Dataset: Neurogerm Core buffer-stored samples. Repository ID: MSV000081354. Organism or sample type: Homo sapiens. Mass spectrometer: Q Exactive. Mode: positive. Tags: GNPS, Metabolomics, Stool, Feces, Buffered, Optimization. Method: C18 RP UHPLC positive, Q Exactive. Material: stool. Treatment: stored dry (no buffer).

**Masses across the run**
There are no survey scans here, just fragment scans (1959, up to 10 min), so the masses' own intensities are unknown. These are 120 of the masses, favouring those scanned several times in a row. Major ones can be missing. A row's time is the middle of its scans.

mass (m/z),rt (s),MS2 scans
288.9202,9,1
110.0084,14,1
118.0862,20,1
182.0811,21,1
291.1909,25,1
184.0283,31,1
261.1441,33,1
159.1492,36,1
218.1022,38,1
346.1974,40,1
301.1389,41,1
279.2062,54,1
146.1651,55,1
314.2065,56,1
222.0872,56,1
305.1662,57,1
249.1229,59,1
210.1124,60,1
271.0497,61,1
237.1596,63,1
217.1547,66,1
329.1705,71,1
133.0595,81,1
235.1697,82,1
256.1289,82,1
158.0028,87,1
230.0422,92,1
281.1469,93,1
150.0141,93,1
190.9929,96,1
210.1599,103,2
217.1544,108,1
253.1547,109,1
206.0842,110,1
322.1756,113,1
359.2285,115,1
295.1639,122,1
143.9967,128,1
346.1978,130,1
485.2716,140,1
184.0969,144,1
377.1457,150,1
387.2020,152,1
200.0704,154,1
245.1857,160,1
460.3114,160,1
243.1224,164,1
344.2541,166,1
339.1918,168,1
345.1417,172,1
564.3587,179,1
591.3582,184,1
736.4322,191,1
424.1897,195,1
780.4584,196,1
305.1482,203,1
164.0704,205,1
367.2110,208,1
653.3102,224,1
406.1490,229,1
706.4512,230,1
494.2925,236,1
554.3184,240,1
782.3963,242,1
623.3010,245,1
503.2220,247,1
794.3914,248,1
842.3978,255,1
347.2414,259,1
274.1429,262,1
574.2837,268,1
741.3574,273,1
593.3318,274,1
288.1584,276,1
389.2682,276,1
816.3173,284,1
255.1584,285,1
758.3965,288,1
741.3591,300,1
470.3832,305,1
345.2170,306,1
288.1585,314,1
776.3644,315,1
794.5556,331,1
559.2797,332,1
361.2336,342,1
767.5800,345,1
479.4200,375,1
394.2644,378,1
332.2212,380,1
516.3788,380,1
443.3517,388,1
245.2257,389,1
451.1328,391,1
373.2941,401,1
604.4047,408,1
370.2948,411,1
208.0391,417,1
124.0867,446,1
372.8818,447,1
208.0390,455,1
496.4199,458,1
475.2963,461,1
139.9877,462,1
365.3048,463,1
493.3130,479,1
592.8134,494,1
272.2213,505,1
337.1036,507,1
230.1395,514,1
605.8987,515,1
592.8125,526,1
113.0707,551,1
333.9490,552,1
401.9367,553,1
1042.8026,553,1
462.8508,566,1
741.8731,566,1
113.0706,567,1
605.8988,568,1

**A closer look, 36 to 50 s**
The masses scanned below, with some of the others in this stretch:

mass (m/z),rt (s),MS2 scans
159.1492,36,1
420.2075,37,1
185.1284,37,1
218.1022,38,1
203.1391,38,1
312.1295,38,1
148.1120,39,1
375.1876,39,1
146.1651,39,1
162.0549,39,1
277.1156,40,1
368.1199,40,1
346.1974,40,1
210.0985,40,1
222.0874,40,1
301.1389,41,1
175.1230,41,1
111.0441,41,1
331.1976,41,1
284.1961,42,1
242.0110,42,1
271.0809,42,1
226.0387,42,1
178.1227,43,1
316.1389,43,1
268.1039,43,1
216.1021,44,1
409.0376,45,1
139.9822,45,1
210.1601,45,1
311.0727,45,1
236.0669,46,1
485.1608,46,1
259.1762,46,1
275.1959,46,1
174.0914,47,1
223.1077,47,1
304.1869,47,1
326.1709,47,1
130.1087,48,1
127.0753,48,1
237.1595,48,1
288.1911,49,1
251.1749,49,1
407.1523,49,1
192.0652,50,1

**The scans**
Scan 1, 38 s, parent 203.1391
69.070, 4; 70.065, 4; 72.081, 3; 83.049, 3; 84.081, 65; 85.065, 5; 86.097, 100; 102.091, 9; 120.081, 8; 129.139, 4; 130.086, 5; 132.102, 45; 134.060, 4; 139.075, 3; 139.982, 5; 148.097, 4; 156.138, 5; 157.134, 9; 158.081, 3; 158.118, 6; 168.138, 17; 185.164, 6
Likely formula C9H18N2O3 ([M+H]+, ion C9H19N2O3+). Likely class: Carboxylic acids and derivatives.
Possible structures for C9H18N2O3 [M+H]+ (probability): Ala-Ile, CCC(C)C(NC(=O)C(C)N)C(=O)O 0.13 | Ala-Leu, CC(C)CC(NC(=O)C(C)N)C(=O)O 0.04 | something else 0.83
Assigned peaks: 70.065 C4H8N+ (C5H11NO3 lost) | 84.081 C5H10N+ (C4H9NO3 lost) | 85.065 C5H9O+ (C4H10N2O2 lost) | 86.097 C5H12N+ (C4H7NO3 lost) | 102.091 C5H12NO+ (C4H7NO2 lost) | 120.081 C8H10N+ | 130.086 C6H12NO2+ (C3H7NO lost) | 132.102 C6H14NO2+ (C3H5NO lost) | 157.134 C8H17N2O+ (CH2O2 lost) | 158.118 C8H16NO2+ (CH3NO lost)

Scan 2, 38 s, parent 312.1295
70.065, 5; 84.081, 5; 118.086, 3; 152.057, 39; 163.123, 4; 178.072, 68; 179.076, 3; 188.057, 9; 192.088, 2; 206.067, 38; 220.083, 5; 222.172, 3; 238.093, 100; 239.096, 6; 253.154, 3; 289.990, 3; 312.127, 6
Likely formula C12H17N5O5 ([M+H]+, ion C12H18N5O5+). Likely class: Imidazopyrimidines.
Assigned peaks: 70.065 C4H8N+ | 84.081 C5H10N+ | 152.057 C5H6N5O+ (C7H12O4 lost) | 163.123 C10H15N2+ (C2H3N3O5 lost) | 178.072 C7H8N5O+ (C5H10O4 lost) | 206.067 C8H8N5O2+ (C4H10O3 lost) | 220.083 C9H10N5O2+ (C3H8O3 lost) | 238.093 C9H12N5O3+ (C3H6O2 lost) | 312.127 C12H18N5O5+ (precursor)

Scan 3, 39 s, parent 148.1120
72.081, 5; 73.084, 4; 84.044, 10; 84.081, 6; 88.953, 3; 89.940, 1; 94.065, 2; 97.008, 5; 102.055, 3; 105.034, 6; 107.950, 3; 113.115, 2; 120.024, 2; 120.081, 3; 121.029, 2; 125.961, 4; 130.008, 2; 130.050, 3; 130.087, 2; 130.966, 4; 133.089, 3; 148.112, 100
Tentative composition C10H14N+. This scan alone may not settle the call.

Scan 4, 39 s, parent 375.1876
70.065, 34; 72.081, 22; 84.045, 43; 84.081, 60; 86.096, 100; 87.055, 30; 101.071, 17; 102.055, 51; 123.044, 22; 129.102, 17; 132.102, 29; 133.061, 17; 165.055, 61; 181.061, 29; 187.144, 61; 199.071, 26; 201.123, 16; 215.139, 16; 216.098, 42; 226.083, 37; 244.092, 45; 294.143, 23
Likely formula C15H26N4O7 ([M+H]+, ion C15H27N4O7+).
Assigned peaks: 70.065 C4H8N+ | 72.081 C4H10N+ | 84.045 C4H6NO+ | 84.081 C5H10N+ | 86.096 C5H12N+ | 87.055 C3H7N2O+ | 101.071 C4H9N2O+ | 102.055 C4H8NO2+ | 123.044 C7H7O2+ | 129.102 C6H13N2O+ | 132.102 C6H14NO2+ | 133.061 C4H9N2O3+ | 165.055 C9H9O3+ | 181.061 C8H9N2O3+ (C7H18N2O4 lost) | 187.144 C9H19N2O2+ (C6H8N2O5 lost) | 199.071 C8H11N2O4+ (C7H16N2O3 lost) | 201.123 C9H17N2O3+ (C6H10N2O4 lost) | 215.139 C10H19N2O3+ (C5H8N2O4 lost) | 216.098 C8H14N3O4+ (C7H13NO3 lost) | 226.083 C9H12N3O4+ (C6H15NO3 lost) | 244.092 C9H14N3O5+ (C6H13NO2 lost)

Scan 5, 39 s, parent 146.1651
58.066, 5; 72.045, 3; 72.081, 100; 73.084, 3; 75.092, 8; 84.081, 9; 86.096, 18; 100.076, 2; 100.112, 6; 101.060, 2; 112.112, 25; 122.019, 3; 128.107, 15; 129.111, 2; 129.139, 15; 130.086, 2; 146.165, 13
spermidine, NCCCCNCCCN; C7H19N3, [M+H]+. No standard was run. Likely class: Organonitrogen compounds.
Possible structures for C7H19N3 [M+H]+ (probability): spermidine, NCCCCNCCCN 0.91 | something else 0.09
Assigned peaks: 58.066 C3H8N+ (C4H12N2 lost) | 72.081 C4H10N+ from *CCCCN | 75.092 C3H11N2+ (C4H9N lost) | 86.096 C5H12N+ (C2H8N2 lost) | 100.112 C6H14N+ (CH6N2 lost) | 129.139 C7H17N2+ (NH3 lost) | 146.165 C7H20N3+ (precursor)

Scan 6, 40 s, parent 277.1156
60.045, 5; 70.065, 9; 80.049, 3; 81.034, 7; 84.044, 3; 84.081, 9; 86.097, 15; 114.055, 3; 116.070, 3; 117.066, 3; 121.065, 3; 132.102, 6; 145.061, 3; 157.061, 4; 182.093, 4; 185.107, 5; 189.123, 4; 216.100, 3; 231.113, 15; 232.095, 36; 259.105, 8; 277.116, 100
The ion is C12H18N2NaO4+. Another ion of the same compound would help confirm this.
Assigned peaks: 60.045 C2H6NO+ | 70.065 C4H8N+ | 80.049 C5H6N+ (C7H12NNaO4 lost) | 81.034 C5H5O+ (C7H13N2NaO3 lost) | 84.044 C4H6NO+ (C8H12NNaO3 lost) | 84.081 C5H10N+ (C7H8NNaO4 lost) | 86.097 C5H12N+ (C7H6NNaO4 lost) | 114.055 C5H8NO2+ (C7H10NNaO2 lost) | 116.070 C5H10NO2+ (C7H8NNaO2 lost) | 117.066 C4H9N2O2+ (C8H9NaO2 lost) | 121.065 C8H9O+ (C4H9N2NaO3 lost) | 132.102 C6H14NO2+ (C6H4NNaO2 lost) | 145.061 C5H9N2O3+ (C7H9NaO lost) | 157.061 C6H9N2O3+ (C6H9NaO lost) | 182.093 C11H13NNa+ (CH5NO4 lost) | 185.107 C12H13N2+ | 189.123 C8H17N2O3+ (C4HNaO lost) | 216.100 C11H15NNaO2+ (CH3NO2 lost) | 232.095 C11H15NNaO3+ (CH3NO lost) | 259.105 C12H16N2NaO3+ (H2O lost) | 277.116 C12H18N2NaO4+ (precursor)

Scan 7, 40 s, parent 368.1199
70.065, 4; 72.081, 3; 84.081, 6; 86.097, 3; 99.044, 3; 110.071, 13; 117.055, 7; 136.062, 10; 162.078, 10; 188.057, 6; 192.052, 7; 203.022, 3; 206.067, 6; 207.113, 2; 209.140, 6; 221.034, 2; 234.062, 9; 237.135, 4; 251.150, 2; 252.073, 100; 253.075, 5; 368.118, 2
Likely formula C14H17N5O7 ([M+H]+, ion C14H18N5O7+). Likely class: Purine nucleosides.
Possible structures for C14H17N5O7 [M+H]+ (probability): O=C(O)CC(Nc1ncnc2c1ncn2C1CC(O)C(CO)O1)C(=O)O (in silico) 0.21 | something else 0.79
Assigned peaks: 84.081 C5H10N+ | 110.071 C5H8N3+ | 117.055 C5H9O3+ | 136.062 C5H6N5+ | 162.078 C7H8N5+ | 188.057 C8H6N5O+ (C6H12O6 lost) | 192.052 C7H6N5O2+ (C7H12O5 lost) | 206.067 C8H8N5O2+ (C6H10O5 lost) | 234.062 C9H8N5O3+ (C5H10O4 lost) | 252.073 C9H10N5O4+ (C5H8O3 lost) | 368.118 C14H18N5O7+ (precursor)

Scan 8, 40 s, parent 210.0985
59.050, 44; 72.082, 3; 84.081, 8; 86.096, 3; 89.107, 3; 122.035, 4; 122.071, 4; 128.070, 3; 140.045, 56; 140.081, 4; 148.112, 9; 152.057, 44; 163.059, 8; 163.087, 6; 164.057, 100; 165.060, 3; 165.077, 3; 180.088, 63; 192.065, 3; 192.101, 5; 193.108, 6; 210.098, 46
Likely formula C8H11N5O2 ([M+H]+, ion C8H12N5O2+). Likely class: Imidazopyrimidines.
Possible structures for C8H11N5O2 [M+H]+ (probability): 2-(ethoxymethylamino)-1,7-dihydropurin-6-one, CCOCNc1nc2nc[nH]c2c(=O)[nH]1 0.15 | CCOCn1cnc2nc(N)[nH]c(=O)c21 (in silico) 0.07 | something else 0.78
Assigned peaks: 84.081 C5H10N+ (C3H2N4O2 lost) | 140.045 C5H6N3O2+ (C3H6N2 lost) | 152.057 C5H6N5O+ (C3H6O lost) | 164.057 C6H6N5O+ (C2H6O lost) | 180.088 C7H10N5O+ (CH2O lost) | 210.098 C8H12N5O2+ (precursor)

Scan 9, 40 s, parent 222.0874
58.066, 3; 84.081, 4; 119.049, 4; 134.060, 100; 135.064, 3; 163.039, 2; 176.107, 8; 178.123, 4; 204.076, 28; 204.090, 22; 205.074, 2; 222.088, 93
Tentative composition C10H12N3O3+.
Assigned peaks: 134.060 C8H8NO+ (C2H4N2O2 lost) | 204.076 C10H10N3O2+ (H2O lost) | 222.088 C10H12N3O3+ (precursor)

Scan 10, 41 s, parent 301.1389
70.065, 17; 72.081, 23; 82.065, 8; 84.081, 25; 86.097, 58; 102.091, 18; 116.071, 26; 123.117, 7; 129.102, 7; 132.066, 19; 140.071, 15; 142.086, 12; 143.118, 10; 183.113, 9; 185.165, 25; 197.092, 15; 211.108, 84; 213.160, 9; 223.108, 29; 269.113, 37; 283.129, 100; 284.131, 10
Likely formula C13H20N2O6 ([M+H]+, ion C13H21N2O6+).
Assigned peaks: 70.065 C4H8N+ | 72.081 C4H10N+ | 82.065 C5H8N+ | 84.081 C5H10N+ | 86.097 C5H12N+ | 102.091 C5H12NO+ (C8H9NO5 lost) | 116.071 C5H10NO2+ (C8H11NO4 lost) | 123.117 C9H15+ (C4H6N2O6 lost) | 129.102 C6H13N2O+ (C7H8O5 lost) | 132.066 C5H10NO3+ (C8H11NO3 lost) | 140.071 C7H10NO2+ (C6H11NO4 lost) | 142.086 C7H12NO2+ (C6H9NO4 lost) | 143.118 C7H15N2O+ (C6H6O5 lost) | 183.113 C9H15N2O2+ (C4H6O4 lost) | 185.165 C10H21N2O+ (C3O5 lost) | 197.092 C9H13N2O3+ (C4H8O3 lost) | 211.108 C10H15N2O3+ (C3H6O3 lost) | 213.160 C11H21N2O2+ (C2O4 lost) | 223.108 C11H15N2O3+ (C2H6O3 lost) | 269.113 C12H17N2O5+ (CH4O lost) | 283.129 C13H19N2O5+ (H2O lost)

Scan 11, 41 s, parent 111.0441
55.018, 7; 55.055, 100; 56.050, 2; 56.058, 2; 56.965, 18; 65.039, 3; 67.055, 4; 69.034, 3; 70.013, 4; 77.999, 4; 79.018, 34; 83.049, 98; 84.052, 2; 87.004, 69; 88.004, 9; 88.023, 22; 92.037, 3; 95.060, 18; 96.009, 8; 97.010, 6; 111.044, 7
The ion is C6H7O2+.
Possible structures (probability): 4-hydroxy-3-methoxycyclopent-2-en-1-one, COC1=CC(=O)CC1O as [M+H-H2O]+ 0.20 | Hydroquinone, Oc1ccc(O)cc1 as [M+H]+ 0.07 | something else 0.73
Assigned peaks: 55.018 C3H3O+ (C3H4O lost) | 55.055 C4H7+ (C2O2 lost) | 79.018 C5H3O+ (CH4O lost) | 83.049 C5H7O+ (CO lost) | 111.044 C6H7O2+ (precursor)

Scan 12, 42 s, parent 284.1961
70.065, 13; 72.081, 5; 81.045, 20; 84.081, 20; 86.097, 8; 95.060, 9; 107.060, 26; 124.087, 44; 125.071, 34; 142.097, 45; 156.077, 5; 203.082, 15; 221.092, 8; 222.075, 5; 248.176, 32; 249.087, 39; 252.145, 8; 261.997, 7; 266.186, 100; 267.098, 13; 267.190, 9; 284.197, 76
Likely formula C14H25N3O3 ([M+H]+, ion C14H26N3O3+).
Possible structures for C14H25N3O3 [M+H]+ (probability): CCCCCC(O)CC(=O)NC(CO)Cc1cnc[nH]1 (in silico) 0.06 | O=C(CCCCCCCO)NC(CO)Cc1cnc[nH]1 (in silico) 0.03 | CCC(O)CCCCC(=O)NC(CO)Cc1cnc[nH]1 (in silico) 0.03 | something else 0.88
Assigned peaks: 70.065 C4H8N+ | 72.081 C4H10N+ | 81.045 C4H5N2+ | 84.081 C5H10N+ | 86.097 C5H12N+ (C9H14N2O3 lost) | 95.060 C5H7N2+ (C9H19NO3 lost) | 107.060 C6H7N2+ (C8H19NO3 lost) | 124.087 C6H10N3+ (C8H16O3 lost) | 125.071 C6H9N2O+ (C8H17NO2 lost) | 142.097 C6H12N3O+ (C8H14O2 lost) | 156.077 C6H10N3O2+ (C8H16O lost) | 248.176 C14H22N3O+ (2 H2O lost) | 266.186 C14H24N3O2+ (H2O lost) | 284.197 C14H26N3O3+ (precursor)

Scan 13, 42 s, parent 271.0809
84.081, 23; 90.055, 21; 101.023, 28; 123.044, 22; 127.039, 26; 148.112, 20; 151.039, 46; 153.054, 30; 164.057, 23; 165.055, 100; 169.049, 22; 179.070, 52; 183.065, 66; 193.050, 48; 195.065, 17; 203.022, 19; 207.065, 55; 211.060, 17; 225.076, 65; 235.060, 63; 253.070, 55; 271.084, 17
Best formula C12H14O7 as [M+H]+; not identified further.
Assigned peaks: 101.023 C4H5O3+ (C8H10O4 lost) | 123.044 C7H7O2+ (C5H8O5 lost) | 127.039 C6H7O3+ (C6H8O4 lost) | 151.039 C8H7O3+ (C4H8O4 lost) | 153.054 C8H9O3+ (C4H6O4 lost) | 165.055 C9H9O3+ (C3H6O4 lost) | 169.049 C8H9O4+ (C4H6O3 lost) | 179.070 C10H11O3+ (C2H4O4 lost) | 183.065 C9H11O4+ (C3H4O3 lost) | 193.050 C10H9O4+ (C2H6O3 lost) | 195.065 C10H11O4+ (C2H4O3 lost) | 207.065 C11H11O4+ (CH2O2 + H2O lost) | 211.060 C10H11O5+ (C2H4O2 lost) | 225.076 C11H13O5+ (CH2O2 lost) | 235.060 C12H11O5+ (2 H2O lost) | 253.070 C12H13O6+ (H2O lost) | 271.084 C12H15O7+ (precursor)

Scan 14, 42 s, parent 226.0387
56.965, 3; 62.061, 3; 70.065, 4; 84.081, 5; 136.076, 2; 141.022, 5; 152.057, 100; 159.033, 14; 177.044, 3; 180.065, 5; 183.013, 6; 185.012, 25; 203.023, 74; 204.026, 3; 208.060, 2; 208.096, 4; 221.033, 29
Reads as calcium adduct ion (CaC8H12NO4+). This scan alone may not settle the call.

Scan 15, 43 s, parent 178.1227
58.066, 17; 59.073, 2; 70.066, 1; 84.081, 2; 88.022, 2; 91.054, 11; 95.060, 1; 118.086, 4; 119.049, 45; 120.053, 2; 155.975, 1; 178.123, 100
The ion is C11H16NO+. Likely class: Benzene and substituted derivatives.
Possible structures for C11H16NO [M]+ (probability): (3-formylphenyl)methyl-trimethylazanium, C[N+](C)(C)Cc1cccc(C=O)c1 0.34 | (2-formylphenyl)methyl-trimethylazanium, C[N+](C)(C)Cc1ccccc1C=O 0.27 | trimethyl(phenacyl)azanium, C[N+](C)(C)CC(=O)c1ccccc1 0.16 | (4-formylphenyl)methyl-trimethylazanium, C[N+](C)(C)Cc1ccc(C=O)cc1 0.04 | something else 0.19
Assigned peaks: 58.066 C3H8N+ (C8H8O lost) | 84.081 C5H10N+ (C6H6O lost) | 91.054 C7H7+ (C4H9NO lost) | 119.049 C8H7O+ (C3H9N lost) | 178.123 C11H16NO+ (precursor)

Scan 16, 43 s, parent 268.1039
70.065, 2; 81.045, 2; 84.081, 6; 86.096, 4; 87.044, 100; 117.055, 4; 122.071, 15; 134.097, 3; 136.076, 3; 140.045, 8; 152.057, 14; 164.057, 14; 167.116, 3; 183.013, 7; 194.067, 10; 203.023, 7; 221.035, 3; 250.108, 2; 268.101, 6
Likely formula C10H13N5O4 ([M+H]+, ion C10H14N5O4+). Likely class: Imidazopyrimidines.
Possible structures for C10H13N5O4 [M+H]+ (probability): 2-[(2-amino-6-oxo-1H-purin-9-yl)methoxy]ethyl acetate, CC(=O)OCCOCn1cnc2c(=O)[nH]c(N)nc21 0.38 | CC(=O)OCCOCNc1nc2nc[nH]c2c(=O)[nH]1 0.05 | C=C(CO)OCOCn1cnc2c(=O)[nH]c(N)nc21 (in silico) 0.05 | N-[9-(2-hydroxyethoxymethyl)-6-oxo-5H-purin-2-yl]acetamide, CC(=O)NC1=NC(=O)C2N=CN(COCCO)C2=N1 0.04 | 2-[(2-amino-6-oxo-1H-purin-7-yl)methoxy]ethyl acetate, CC(=O)OCCOCn1cnc2nc(N)[nH]c(=O)c21 0.03 | something else 0.45
Assigned peaks: 84.081 C5H10N+ (C5H4N4O4 lost) | 87.044 C4H7O2+ (C6H7N5O2 lost) | 122.071 C6H8N3+ (C4H6N2O4 lost) | 140.045 C5H6N3O2+ (C5H8N2O2 lost) | 152.057 C5H6N5O+ (C5H8O3 lost) | 164.057 C6H6N5O+ (C4H8O3 lost) | 194.067 C7H8N5O2+ (C3H6O2 lost) | 268.101 C10H14N5O4+ (precursor)

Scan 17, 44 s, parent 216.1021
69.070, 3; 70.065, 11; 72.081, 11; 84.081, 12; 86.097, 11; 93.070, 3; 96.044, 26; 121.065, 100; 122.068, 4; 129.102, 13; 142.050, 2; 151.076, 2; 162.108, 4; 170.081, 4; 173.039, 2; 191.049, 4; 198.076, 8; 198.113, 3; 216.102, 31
The ion is C13H14NO2+.
Assigned peaks: 70.065 C4H8N+ (C9H6O2 lost) | 84.081 C5H10N+ (C8H4O2 lost) | 96.044 C5H6NO+ (C8H8O lost) | 121.065 C8H9O+ (C5H5NO lost) | 216.102 C13H14NO2+ (precursor)

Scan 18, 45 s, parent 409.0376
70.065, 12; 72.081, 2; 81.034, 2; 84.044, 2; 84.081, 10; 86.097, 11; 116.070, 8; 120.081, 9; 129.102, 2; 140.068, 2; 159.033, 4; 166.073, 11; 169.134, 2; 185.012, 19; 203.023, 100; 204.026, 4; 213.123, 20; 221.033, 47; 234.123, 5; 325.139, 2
Fragments with one fitting formula: 120.081 C8H10N+, 116.070 C5H10NO2+, 86.097 C5H12N+, 84.081 C5H10N+, 70.065 C4H8N+.

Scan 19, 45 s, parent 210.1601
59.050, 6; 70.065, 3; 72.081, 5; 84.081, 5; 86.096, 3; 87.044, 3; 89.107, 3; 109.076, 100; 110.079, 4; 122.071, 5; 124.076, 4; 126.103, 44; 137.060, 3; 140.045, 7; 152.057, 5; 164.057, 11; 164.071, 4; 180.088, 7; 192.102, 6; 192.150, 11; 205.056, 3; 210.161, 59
Likely formula C11H19N3O ([M+H]+, ion C11H20N3O+). Likely class: Fatty Acyls.
Assigned peaks: 59.050 C3H7O+ (C8H13N3 lost) | 72.081 C4H10N+ (C7H10N2O lost) | 84.081 C5H10N+ (C6H10N2O lost) | 109.076 C6H9N2+ (C5H11NO lost) | 122.071 C6H8N3+ (C5H12O lost) | 126.103 C6H12N3+ (C5H8O lost) | 192.150 C11H18N3+ (H2O lost) | 210.161 C11H20N3O+ (precursor)

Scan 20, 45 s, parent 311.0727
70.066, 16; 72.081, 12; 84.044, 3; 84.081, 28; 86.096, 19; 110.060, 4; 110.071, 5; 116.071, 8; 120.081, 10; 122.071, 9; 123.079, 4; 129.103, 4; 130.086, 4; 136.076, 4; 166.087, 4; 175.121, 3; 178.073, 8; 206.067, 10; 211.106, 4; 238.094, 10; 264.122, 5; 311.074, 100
Fragments with one fitting formula: 110.060 C6H8NO+, 86.096 C5H12N+, 84.081 C5H10N+, 84.044 C4H6NO+, 72.081 C4H10N+, 70.066 C4H8N+.

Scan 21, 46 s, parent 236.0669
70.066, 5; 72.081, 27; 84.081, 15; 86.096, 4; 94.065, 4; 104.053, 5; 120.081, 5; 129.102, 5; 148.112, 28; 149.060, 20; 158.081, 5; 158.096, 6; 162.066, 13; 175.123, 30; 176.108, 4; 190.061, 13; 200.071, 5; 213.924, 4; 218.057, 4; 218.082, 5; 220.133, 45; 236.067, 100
Tentative composition C10H10N3O4+. The call may need more than this one scan.

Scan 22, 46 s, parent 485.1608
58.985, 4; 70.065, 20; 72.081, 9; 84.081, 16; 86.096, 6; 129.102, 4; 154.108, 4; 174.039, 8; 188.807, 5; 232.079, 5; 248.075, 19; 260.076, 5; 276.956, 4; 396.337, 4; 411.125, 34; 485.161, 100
[M+Na]+ of C17H22N10O6; best candidate, uncertain: O=c1[nH]c(NCNc2nc3c(ncn3COCCO)c(=O)[nH]2)nc2c1ncn2COCCO.
Possible structures for C17H22N10O6 [M+Na]+ (probability): O=c1[nH]c(NCNc2nc3c(ncn3COCCO)c(=O)[nH]2)nc2c1ncn2COCCO 0.59 | something else 0.41
Assigned peaks: 70.065 C4H8N+ | 72.081 C4H10N+ | 84.081 C5H10N+ | 86.096 C5H12N+ | 129.102 C6H13N2O+ | 260.076 C9H11N5NaO3+ | 485.161 C17H22N10NaO6+ (precursor)

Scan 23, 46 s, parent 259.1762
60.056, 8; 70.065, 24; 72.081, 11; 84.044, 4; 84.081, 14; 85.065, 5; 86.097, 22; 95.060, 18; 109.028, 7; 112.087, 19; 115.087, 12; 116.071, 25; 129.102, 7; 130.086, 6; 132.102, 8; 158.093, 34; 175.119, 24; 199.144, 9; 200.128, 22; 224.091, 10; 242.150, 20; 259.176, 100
Level 3: C11H22N4O3 | [M+H]+ | Arg-C5:0 or isomer | CCCCC(=O)NC(CCCNC(=N)N)C(=O)O.
Assigned peaks: 70.065 C4H8N+ (C7H15N3O3 lost) | 72.081 C4H10N+ (C7H13N3O3 lost) | 85.065 C5H9O+ (C6H14N4O2 lost) | 86.097 C5H12N+ (C6H11N3O3 lost) | 112.087 C5H10N3+ (C6H13NO3 lost) | 115.087 C5H11N2O+ (C6H12N2O2 lost) | 116.071 C5H10NO2+ (C6H13N3O lost) | 158.093 C6H12N3O2+ (C5H11NO lost) | 175.119 C6H15N4O2+ (C5H8O lost) | 199.144 C10H19N2O2+ (CH4N2O lost) | 200.128 C10H18NO3+ (CH5N3 lost) | 242.150 C11H20N3O3+ (NH3 lost) | 259.176 C11H23N4O3+ (precursor)

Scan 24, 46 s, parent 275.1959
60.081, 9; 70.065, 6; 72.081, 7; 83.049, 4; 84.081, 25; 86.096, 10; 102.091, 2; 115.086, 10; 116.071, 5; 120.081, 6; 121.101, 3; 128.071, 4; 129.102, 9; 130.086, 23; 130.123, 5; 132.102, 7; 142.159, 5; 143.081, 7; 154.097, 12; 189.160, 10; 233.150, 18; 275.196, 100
Tentative composition C13H27N2O4+. Likely class: Carboxylic acids and derivatives.
Possible structures for C13H26N2O4 [M+H]+ (probability): valinoctin A, CCCCCC(N)C(O)C(=O)NC(C(=O)O)C(C)C 0.10 | something else 0.90
Assigned peaks: 60.081 C3H10N+ | 70.065 C4H8N+ | 72.081 C4H10N+ | 83.049 C5H7O+ (C8H20N2O3 lost) | 84.081 C5H10N+ (C8H17NO4 lost) | 86.096 C5H12N+ (C8H15NO4 lost) | 102.091 C5H12NO+ (C8H15NO3 lost) | 115.086 C5H11N2O+ (C8H16O3 lost) | 116.071 C5H10NO2+ (C8H17NO2 lost) | 120.081 C8H10N+ | 121.101 C9H13+ | 128.071 C6H10NO2+ (C7H17NO2 lost) | 129.102 C6H13N2O+ (C7H14O3 lost) | 130.086 C6H12NO2+ (C7H15NO2 lost) | 130.123 C7H16NO+ (C6H11NO3 lost) | 132.102 C6H14NO2+ (C7H13NO2 lost) | 142.159 C9H20N+ (C4H7NO4 lost) | 143.081 C6H11N2O2+ (C7H16O2 lost) | 189.160 C9H21N2O2+ (C4H6O2 lost) | 233.150 C10H21N2O4+ (C3H6 lost) | 275.196 C13H27N2O4+ (precursor)

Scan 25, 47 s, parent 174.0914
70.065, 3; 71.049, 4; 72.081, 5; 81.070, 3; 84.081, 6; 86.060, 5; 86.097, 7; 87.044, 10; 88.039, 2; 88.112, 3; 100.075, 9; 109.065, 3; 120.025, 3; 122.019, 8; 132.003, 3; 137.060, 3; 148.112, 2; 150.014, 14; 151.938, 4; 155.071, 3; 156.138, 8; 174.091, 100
Fragments with one fitting formula: 81.070 C6H9+.

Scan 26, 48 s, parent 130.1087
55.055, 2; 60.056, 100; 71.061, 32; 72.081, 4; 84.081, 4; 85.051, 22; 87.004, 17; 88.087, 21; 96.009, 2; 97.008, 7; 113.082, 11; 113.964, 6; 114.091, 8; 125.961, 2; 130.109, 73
Likely formula C4H11N5 ([M+H]+, ion C4H12N5+). Likely class: Organonitrogen compounds.
Assigned peaks: 71.061 C3H7N2+ (CH5N3 lost) | 88.087 C3H10N3+ (CH2N2 lost) | 113.082 C4H9N4+ (NH3 lost) | 130.109 C4H12N5+ (precursor)

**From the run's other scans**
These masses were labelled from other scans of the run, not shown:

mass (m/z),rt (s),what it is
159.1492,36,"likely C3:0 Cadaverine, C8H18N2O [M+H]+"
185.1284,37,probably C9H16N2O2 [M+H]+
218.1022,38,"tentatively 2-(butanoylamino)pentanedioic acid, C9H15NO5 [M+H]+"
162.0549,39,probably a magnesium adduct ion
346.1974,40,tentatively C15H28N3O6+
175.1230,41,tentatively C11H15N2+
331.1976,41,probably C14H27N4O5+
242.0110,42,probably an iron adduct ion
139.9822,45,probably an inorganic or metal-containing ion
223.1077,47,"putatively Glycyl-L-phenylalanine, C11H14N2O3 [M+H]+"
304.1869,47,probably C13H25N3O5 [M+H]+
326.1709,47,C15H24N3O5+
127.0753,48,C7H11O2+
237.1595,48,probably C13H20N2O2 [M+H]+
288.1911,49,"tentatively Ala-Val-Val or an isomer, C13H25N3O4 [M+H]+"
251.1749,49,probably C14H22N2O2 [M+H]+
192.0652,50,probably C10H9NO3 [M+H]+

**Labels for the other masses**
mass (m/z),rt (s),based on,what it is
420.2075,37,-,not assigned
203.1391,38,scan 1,probably C9H18N2O3 [M+H]+
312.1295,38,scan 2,probably C12H17N5O5 [M+H]+
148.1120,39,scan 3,tentatively C10H14N+
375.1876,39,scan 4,probably C15H26N4O7 [M+H]+
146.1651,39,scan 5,"spermidine, C7H19N3 [M+H]+"
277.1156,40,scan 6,probably C12H18N2NaO4+
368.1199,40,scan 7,probably C14H17N5O7 [M+H]+
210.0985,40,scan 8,probably C8H11N5O2 [M+H]+
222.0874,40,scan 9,tentatively C10H12N3O3+
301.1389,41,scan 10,probably C13H20N2O6 [M+H]+
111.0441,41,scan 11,C6H7O2+
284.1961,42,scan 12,probably C14H25N3O3 [M+H]+
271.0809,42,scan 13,probably C12H14O7 [M+H]+
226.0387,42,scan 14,probably a calcium adduct ion
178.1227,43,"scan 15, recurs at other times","C11H16NO+ (perhaps background, or a peak's tail)"
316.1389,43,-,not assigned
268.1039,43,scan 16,probably C10H13N5O4 [M+H]+
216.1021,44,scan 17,C13H14NO2+
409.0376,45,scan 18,not assigned
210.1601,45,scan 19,probably C11H19N3O [M+H]+
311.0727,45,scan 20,not assigned
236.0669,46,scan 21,tentatively C10H10N3O4+
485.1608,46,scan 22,"tentatively O=c1[nH]c(NCNc2nc3c(ncn3COCCO)c(=O)[nH]2)nc2c1ncn2COCCO, C17H22N10O6 [M+Na]+"
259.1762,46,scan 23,"tentatively Arg-C5:0 or an isomer, C11H22N4O3 [M+H]+"
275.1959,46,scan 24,tentatively C13H27N2O4+
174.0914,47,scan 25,not assigned
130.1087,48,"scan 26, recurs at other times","probably C4H11N5 [M+H]+ (perhaps background, or a peak's tail)"
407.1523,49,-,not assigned